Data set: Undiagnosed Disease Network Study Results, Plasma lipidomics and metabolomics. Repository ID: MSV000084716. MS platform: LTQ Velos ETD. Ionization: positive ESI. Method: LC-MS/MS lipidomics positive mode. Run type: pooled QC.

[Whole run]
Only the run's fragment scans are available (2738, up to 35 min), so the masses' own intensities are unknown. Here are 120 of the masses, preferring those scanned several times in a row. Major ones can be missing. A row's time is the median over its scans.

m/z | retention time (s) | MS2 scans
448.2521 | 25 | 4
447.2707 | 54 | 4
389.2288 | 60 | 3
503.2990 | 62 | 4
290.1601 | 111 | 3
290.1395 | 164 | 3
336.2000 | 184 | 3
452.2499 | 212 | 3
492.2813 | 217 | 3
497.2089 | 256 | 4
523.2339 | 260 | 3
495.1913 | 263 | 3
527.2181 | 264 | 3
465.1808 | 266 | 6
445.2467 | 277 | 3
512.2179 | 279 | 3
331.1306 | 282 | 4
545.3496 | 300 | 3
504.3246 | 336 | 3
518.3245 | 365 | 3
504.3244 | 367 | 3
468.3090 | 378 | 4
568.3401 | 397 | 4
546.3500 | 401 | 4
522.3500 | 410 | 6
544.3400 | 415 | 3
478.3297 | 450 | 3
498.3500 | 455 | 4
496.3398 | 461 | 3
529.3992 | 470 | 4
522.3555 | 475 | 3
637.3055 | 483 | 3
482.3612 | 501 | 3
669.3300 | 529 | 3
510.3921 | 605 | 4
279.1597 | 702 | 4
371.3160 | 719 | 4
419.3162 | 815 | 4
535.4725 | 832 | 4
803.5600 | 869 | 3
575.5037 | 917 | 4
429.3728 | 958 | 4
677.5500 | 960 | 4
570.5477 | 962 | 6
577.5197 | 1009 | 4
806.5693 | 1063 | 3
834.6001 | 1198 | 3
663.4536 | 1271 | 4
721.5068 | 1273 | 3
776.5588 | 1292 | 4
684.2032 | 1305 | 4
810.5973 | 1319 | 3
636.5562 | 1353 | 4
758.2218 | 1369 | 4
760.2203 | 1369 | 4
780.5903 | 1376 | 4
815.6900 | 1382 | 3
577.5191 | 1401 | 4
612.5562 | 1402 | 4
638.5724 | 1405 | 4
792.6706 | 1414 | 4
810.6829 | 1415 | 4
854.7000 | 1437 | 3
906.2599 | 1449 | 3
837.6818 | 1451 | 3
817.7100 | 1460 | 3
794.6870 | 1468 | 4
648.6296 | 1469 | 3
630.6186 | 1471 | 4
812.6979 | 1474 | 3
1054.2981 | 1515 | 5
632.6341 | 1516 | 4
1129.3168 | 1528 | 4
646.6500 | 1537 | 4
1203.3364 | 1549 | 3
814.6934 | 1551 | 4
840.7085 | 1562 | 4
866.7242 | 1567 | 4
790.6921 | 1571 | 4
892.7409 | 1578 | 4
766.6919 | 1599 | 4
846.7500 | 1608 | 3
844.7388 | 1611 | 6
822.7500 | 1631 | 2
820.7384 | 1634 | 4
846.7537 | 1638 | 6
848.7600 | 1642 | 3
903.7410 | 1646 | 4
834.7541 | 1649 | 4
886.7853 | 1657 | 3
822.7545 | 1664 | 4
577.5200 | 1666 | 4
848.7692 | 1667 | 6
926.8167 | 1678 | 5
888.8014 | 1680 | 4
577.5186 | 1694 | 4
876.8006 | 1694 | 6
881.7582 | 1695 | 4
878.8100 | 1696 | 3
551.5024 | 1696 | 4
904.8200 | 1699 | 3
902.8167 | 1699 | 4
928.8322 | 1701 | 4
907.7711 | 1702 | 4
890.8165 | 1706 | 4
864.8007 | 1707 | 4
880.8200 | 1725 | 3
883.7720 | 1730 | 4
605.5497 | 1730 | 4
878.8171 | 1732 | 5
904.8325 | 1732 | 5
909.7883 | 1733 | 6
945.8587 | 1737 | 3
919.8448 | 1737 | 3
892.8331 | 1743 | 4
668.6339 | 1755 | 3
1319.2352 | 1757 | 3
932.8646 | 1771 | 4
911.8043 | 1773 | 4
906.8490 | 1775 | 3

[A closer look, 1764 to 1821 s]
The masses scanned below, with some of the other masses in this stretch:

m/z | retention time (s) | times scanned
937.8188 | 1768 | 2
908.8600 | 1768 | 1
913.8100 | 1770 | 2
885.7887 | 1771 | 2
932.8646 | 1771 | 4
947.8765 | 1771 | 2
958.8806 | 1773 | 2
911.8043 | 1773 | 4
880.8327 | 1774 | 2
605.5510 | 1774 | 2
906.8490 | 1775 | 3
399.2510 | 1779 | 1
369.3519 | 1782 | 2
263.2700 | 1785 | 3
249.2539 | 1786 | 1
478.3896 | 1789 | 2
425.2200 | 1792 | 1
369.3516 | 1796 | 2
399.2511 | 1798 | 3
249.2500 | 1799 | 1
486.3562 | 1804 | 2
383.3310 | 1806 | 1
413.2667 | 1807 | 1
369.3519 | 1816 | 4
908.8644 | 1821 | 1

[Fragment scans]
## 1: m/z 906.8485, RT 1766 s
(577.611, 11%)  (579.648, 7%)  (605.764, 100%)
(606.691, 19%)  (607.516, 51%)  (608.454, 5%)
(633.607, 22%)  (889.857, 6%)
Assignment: Ion formula C57H112NO6+; adduct and structure open. A better scan would help confirm this.

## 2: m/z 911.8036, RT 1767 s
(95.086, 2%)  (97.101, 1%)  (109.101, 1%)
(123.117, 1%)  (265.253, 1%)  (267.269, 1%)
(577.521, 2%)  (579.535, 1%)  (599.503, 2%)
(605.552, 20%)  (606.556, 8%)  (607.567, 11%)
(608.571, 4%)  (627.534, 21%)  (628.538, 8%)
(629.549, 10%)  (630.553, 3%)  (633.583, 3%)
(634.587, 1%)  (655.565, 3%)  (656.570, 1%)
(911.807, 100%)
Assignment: Likely formula C57H108O6 ([M+Na]+, ion C57H108NaO6+). Confidence 0.87. Likely class: Glycerolipids.
Assigned peaks:
95.086: C7H11+
97.101: C7H13+
109.101: C8H13+
123.117: C9H15+
265.253: C18H33O+
267.269: C18H35O+
577.521: C37H69O4+
599.503: C37H68NaO4+
605.552: C39H73O4+
627.534: C39H72NaO4+
655.565: C41H76NaO4+
911.807: precursor

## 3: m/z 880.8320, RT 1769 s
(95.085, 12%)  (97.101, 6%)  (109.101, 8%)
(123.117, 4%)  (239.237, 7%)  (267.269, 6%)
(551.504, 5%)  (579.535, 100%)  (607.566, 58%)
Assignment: Lipid: TG 52:0 (C55H106O6, [M+NH4]+).
Assigned peaks:
95.085: C7H11+
97.101: C7H13+
109.101: C8H13+
123.117: C9H15+
239.237: C16H31O+
267.269: C18H35O+
551.504: C35H67O4+
579.535: C37H71O4+
607.566: C39H75O4+

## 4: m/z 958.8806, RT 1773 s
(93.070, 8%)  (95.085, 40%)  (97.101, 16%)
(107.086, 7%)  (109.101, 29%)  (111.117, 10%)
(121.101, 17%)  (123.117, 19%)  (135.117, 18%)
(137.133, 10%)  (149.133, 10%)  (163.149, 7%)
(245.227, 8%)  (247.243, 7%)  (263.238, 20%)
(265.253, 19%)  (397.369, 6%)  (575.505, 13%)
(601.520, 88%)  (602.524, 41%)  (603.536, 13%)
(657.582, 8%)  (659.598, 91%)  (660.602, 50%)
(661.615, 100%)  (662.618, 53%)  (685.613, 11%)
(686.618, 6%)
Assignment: [M+NH4]+ of TG 58:3, C61H112O6 (rule-based lipid annotation). Sum composition; the individual chains are not resolved.
Assigned peaks:
93.070: C7H9+
95.085: C7H11+
97.101: C7H13+
107.086: C8H11+
109.101: C8H13+
111.117: C8H15+
121.101: C9H13+
123.117: C9H15+
135.117: C10H15+
137.133: C10H17+
149.133: C11H17+
163.149: C12H19+
245.227: C18H29+
247.243: C18H31+
263.238: C18H31O+
265.253: C18H33O+
397.369: C25H49O3+
575.505: C37H67O4+
601.520: C39H69O4+
603.536: C39H71O4+
657.582: C43H77O4+
659.598: C43H79O4+
661.615: C43H81O4+
685.613: C45H81O4+

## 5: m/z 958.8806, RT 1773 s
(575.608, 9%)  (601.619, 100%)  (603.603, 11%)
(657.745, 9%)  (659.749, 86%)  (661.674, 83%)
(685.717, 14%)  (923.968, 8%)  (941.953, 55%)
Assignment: Best ion formula, uncertain: C61H116NO6+. Confidence 0.80.

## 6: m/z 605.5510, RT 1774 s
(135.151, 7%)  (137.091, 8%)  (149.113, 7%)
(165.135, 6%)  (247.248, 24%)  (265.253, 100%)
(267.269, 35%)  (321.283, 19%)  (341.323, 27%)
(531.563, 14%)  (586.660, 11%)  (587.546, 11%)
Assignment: Ion formula C39H73O4+; adduct and structure open. Confidence 0.98.
Assigned peaks:
265.253: C18H33O+
267.269: C18H35O+

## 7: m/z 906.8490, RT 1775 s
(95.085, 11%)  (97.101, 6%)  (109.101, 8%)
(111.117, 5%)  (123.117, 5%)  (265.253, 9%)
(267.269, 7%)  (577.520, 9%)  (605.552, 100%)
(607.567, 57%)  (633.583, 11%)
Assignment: Elutes with scan 2, and together they fit one molecule, C57H108O6, as [M+Na]+ there and [M+NH4]+ here. [M+NH4]+ of TG 54:1, C57H108O6 (rule-based lipid annotation).
Assigned peaks:
95.085: C7H11+
97.101: C7H13+
109.101: C8H13+
111.117: C8H15+
123.117: C9H15+
265.253: C18H33O+
267.269: C18H35O+
577.520: C37H69O4+
605.552: C39H73O4+
607.567: C39H75O4+
633.583: C41H77O4+

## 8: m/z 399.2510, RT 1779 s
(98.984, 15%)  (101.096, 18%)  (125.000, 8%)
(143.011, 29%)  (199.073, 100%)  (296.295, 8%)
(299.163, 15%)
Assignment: [M+H]+ of C18H39O7P: Tri(butoxyethyl)phosphate, CCCCOCCOP(=O)(OCCOCCCC)OCCOCCCC. Confidence 0.91.
Structure candidates for C18H39O7P [M+H]+, most likely first:
Tri(butoxyethyl)phosphate, CCCCOCCOP(=O)(OCCOCCCC)OCCOCCCC: 91%
other: 9%
Assigned peaks:
98.984: H4O4P+
101.096: C6H13O+ (*CCOCCCC)
125.000: C2H6O4P+
143.011: C2H8O5P+
199.073: C6H16O5P+
299.163: C12H28O6P+ (*OP(=O)(OCCOCCCC)OCCOCCCC)

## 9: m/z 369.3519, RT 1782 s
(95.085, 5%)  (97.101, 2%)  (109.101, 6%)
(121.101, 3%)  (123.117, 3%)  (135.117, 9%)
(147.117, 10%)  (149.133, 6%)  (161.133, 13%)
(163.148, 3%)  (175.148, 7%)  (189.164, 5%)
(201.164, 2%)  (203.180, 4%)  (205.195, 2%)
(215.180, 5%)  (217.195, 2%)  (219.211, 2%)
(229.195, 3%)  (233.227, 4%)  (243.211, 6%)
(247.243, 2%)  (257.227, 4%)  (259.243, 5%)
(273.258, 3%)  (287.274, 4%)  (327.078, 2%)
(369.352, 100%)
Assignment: Ion formula C27H45+; adduct and structure open. Confidence 1.00.
Assigned peaks:
95.085: C7H11+
97.101: C7H13+
109.101: C8H13+
121.101: C9H13+
123.117: C9H15+
135.117: C10H15+
147.117: C11H15+
149.133: C11H17+
161.133: C12H17+
163.148: C12H19+
175.148: C13H19+
189.164: C14H21+
201.164: C15H21+
203.180: C15H23+
205.195: C15H25+
215.180: C16H23+
217.195: C16H25+
219.211: C16H27+
229.195: C17H25+
233.227: C17H29+
243.211: C18H27+
247.243: C18H31+
257.227: C19H29+
259.243: C19H31+
273.258: C20H33+ (loss of C7H12)
287.274: C21H35+ (loss of C6H10)
369.352: precursor

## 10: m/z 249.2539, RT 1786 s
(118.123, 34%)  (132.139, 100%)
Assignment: Fragments with one fitting formula: 132.139 C7H18NO+, 118.123 C6H16NO+. No formula scored well. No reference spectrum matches.

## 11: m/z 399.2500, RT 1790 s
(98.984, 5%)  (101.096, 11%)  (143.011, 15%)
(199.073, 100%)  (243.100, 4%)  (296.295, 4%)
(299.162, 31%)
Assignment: Level 2: Tri(butoxyethyl)phosphate | C18H39O7P | [M+H]+ | CCCCOCCOP(=O)(OCCOCCCC)OCCOCCCC.
Assigned peaks:
98.984: H4O4P+
101.096: C6H13O+ (*CCOCCCC)
143.011: C2H8O5P+
199.073: C6H16O5P+
243.100: C8H20O6P+
299.162: C12H28O6P+ (*OP(=O)(OCCOCCCC)OCCOCCCC)

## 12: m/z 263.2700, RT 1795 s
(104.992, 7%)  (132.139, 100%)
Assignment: Best ion formula, uncertain: C14H35N2O2+. Confidence 0.74.
Assigned peaks:
132.139: C7H18NO+

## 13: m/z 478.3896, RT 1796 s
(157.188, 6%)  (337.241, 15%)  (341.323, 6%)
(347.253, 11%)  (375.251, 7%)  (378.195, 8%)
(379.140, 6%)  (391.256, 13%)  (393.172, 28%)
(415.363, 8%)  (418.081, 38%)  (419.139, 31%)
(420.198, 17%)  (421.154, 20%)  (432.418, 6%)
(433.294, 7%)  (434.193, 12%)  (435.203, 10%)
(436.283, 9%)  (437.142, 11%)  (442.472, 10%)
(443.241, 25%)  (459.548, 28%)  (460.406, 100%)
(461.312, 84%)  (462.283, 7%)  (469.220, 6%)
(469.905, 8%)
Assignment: Best ion formula, uncertain: C29H52NO4+. A better scan would help confirm this. Much of the strong signal is not assigned to this ion.

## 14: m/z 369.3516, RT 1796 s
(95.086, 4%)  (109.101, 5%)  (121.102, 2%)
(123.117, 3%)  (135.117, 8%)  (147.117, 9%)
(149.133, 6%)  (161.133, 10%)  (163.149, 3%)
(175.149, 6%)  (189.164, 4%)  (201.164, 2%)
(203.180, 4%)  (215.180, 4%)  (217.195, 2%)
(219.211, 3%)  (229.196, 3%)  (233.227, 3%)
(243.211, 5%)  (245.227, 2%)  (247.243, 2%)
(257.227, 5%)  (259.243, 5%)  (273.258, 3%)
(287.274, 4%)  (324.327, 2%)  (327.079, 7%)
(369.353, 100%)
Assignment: Ion formula C27H45+; adduct and structure open. Confidence 1.00.
Assigned peaks:
95.086: C7H11+
109.101: C8H13+
121.102: C9H13+
123.117: C9H15+
135.117: C10H15+
147.117: C11H15+
149.133: C11H17+
161.133: C12H17+
163.149: C12H19+
175.149: C13H19+
189.164: C14H21+
201.164: C15H21+
203.180: C15H23+
215.180: C16H23+
217.195: C16H25+
219.211: C16H27+
229.196: C17H25+
233.227: C17H29+
243.211: C18H27+
245.227: C18H29+
247.243: C18H31+
257.227: C19H29+
259.243: C19H31+
273.258: C20H33+ (loss of C7H12)
287.274: C21H35+ (loss of C6H10)
369.353: precursor

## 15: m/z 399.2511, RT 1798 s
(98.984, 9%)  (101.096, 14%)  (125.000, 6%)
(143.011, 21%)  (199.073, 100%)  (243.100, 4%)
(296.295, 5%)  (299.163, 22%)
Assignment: Tentative: Tri(butoxyethyl)phosphate (C18H39O7P, [M+H]+), CCCCOCCOP(=O)(OCCOCCCC)OCCOCCCC, or a close isomer.
Assigned peaks:
98.984: H4O4P+
101.096: C6H13O+
125.000: C2H6O4P+
143.011: C2H8O5P+
199.073: C6H16O5P+
243.100: C8H20O6P+
299.163: C12H28O6P+

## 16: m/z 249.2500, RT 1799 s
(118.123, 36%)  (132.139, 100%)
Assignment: No formula scored well. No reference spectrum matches.

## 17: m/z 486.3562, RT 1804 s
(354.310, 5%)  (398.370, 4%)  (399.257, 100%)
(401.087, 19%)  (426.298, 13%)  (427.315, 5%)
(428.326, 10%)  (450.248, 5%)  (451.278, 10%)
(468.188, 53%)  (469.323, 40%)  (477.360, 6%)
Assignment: Best ion formula, uncertain: C30H48NO4+. A better scan would help confirm this.

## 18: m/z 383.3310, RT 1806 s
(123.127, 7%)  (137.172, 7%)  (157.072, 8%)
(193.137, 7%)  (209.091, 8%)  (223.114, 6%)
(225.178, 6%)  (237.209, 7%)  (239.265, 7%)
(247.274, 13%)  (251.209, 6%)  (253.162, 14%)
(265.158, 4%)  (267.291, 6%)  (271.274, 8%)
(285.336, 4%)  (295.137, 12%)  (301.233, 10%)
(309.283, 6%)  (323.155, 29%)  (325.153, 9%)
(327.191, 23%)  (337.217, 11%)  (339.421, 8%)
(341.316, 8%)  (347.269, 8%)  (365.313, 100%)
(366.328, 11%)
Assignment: Best ion formula, uncertain: C27H43O+. A better scan would help confirm this. Much of the strong signal is not assigned to this ion.

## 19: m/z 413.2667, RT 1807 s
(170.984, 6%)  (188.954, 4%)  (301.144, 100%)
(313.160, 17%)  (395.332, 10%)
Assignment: Best ion formula, uncertain: C24H38NaO4+. A better scan would help confirm this.

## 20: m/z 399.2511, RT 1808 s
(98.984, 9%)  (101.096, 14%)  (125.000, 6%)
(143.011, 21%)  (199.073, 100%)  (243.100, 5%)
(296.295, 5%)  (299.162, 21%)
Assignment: Tentative: Tri(butoxyethyl)phosphate (C18H39O7P, [M+H]+), CCCCOCCOP(=O)(OCCOCCCC)OCCOCCCC, or a close isomer.
Assigned peaks:
98.984: H4O4P+
101.096: C6H13O+
125.000: C2H6O4P+
143.011: C2H8O5P+
199.073: C6H16O5P+
243.100: C8H20O6P+
299.162: C12H28O6P+

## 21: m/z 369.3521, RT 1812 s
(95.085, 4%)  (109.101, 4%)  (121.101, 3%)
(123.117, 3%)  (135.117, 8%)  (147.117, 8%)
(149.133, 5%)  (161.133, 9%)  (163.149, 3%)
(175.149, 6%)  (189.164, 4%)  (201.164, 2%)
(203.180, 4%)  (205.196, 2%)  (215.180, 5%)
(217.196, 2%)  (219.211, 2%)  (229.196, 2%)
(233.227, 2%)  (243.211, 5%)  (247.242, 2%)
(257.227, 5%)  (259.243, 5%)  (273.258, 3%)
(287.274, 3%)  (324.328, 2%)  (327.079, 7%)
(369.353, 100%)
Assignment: Ion formula C27H45+; adduct and structure open. Confidence 1.00.
Assigned peaks:
95.085: C7H11+
109.101: C8H13+
121.101: C9H13+
123.117: C9H15+
135.117: C10H15+
147.117: C11H15+
149.133: C11H17+
161.133: C12H17+
163.149: C12H19+
175.149: C13H19+
189.164: C14H21+
201.164: C15H21+
203.180: C15H23+
205.196: C15H25+
215.180: C16H23+
217.196: C16H25+
219.211: C16H27+
229.196: C17H25+
233.227: C17H29+
243.211: C18H27+
247.242: C18H31+
257.227: C19H29+
259.243: C19H31+
273.258: C20H33+ (loss of C7H12)
287.274: C21H35+ (loss of C6H10)
369.353: precursor

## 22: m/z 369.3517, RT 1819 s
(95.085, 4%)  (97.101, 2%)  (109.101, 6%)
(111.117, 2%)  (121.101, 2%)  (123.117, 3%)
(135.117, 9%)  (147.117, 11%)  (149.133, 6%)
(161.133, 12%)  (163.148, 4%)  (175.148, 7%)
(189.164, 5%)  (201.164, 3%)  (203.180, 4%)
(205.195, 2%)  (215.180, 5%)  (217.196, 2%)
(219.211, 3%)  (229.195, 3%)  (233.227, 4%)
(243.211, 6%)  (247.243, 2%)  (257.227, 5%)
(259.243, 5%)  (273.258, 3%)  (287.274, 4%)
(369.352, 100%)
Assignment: Ion formula C27H45+; adduct and structure open. Confidence 1.00. Likely class: Steroids and steroid derivatives.
Assigned peaks:
95.085: C7H11+
97.101: C7H13+
109.101: C8H13+
111.117: C8H15+
121.101: C9H13+
123.117: C9H15+
135.117: C10H15+
147.117: C11H15+
149.133: C11H17+
161.133: C12H17+
163.148: C12H19+
175.148: C13H19+
189.164: C14H21+
201.164: C15H21+
203.180: C15H23+
205.195: C15H25+
215.180: C16H23+
217.196: C16H25+
219.211: C16H27+
229.195: C17H25+
233.227: C17H29+
243.211: C18H27+
247.243: C18H31+
257.227: C19H29+
259.243: C19H31+
273.258: C20H33+ (loss of C7H12)
287.274: C21H35+ (loss of C6H10)
369.352: precursor

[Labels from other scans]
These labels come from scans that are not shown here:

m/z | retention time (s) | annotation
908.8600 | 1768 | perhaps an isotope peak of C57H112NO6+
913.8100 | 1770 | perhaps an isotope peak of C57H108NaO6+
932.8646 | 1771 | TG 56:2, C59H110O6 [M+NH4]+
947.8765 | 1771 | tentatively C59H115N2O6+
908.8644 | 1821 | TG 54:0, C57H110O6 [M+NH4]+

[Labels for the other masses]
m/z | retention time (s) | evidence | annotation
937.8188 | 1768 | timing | probably [M+Na]+ of the molecule that gives 932.8646 (TG 56:2)
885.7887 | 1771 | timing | probably [M+Na]+ of the molecule that gives 880.8327 (TG 52:0)
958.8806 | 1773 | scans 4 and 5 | TG 58:3, C61H112O6 [M+NH4]+
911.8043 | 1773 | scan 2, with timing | probably [M+Na]+ of the molecule that gives 906.8490 (TG 54:1)
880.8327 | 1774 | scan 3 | TG 52:0, C55H106O6 [M+NH4]+
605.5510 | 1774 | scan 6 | C39H73O4+
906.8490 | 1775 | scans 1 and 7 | TG 54:1, C57H108O6 [M+NH4]+
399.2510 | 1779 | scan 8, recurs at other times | Tri(butoxyethyl)phosphate, C18H39O7P [M+H]+, usually a lab contaminant (perhaps background, or a peak's tail)
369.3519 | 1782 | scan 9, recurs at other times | C27H45+ (perhaps background, or a peak's tail)
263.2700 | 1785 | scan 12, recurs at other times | tentatively C14H35N2O2+ (perhaps background, or a peak's tail)
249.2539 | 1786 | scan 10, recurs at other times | not assigned (perhaps background, or a peak's tail)
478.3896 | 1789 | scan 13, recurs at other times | tentatively C29H52NO4+ (the spectrum may be mixed) (perhaps background, or a peak's tail)
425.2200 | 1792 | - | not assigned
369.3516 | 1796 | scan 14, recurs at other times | C27H45+ (perhaps background, or a peak's tail)
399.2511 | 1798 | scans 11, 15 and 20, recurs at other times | putatively Tri(butoxyethyl)phosphate, C18H39O7P [M+H]+, usually a lab contaminant (perhaps background, or a peak's tail)
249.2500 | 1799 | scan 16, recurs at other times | not assigned (perhaps background, or a peak's tail)
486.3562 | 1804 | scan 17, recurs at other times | tentatively C30H48NO4+ (perhaps background, or a peak's tail)
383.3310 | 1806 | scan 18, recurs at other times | tentatively C27H43O+ (the spectrum may be mixed) (perhaps background, or a peak's tail)
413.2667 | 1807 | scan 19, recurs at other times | tentatively C24H38NaO4+ (perhaps background, or a peak's tail)
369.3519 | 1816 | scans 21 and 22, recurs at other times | C27H45+ (perhaps background, or a peak's tail)

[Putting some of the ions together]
- At 1771 s, 2 masses probably come from one molecule, TG 56:2 (C59H110O6): 932.8646 [M+NH4]+ and 937.8188 [M+Na]+.
- At 1774 s, 2 masses probably come from one molecule, TG 52:0 (C55H106O6): 880.8327 [M+NH4]+ and 885.7887 [M+Na]+.
- At 1775 s, 2 masses probably come from one molecule, TG 54:1 (C57H108O6): 906.8490 [M+NH4]+ and 911.8043 [M+Na]+.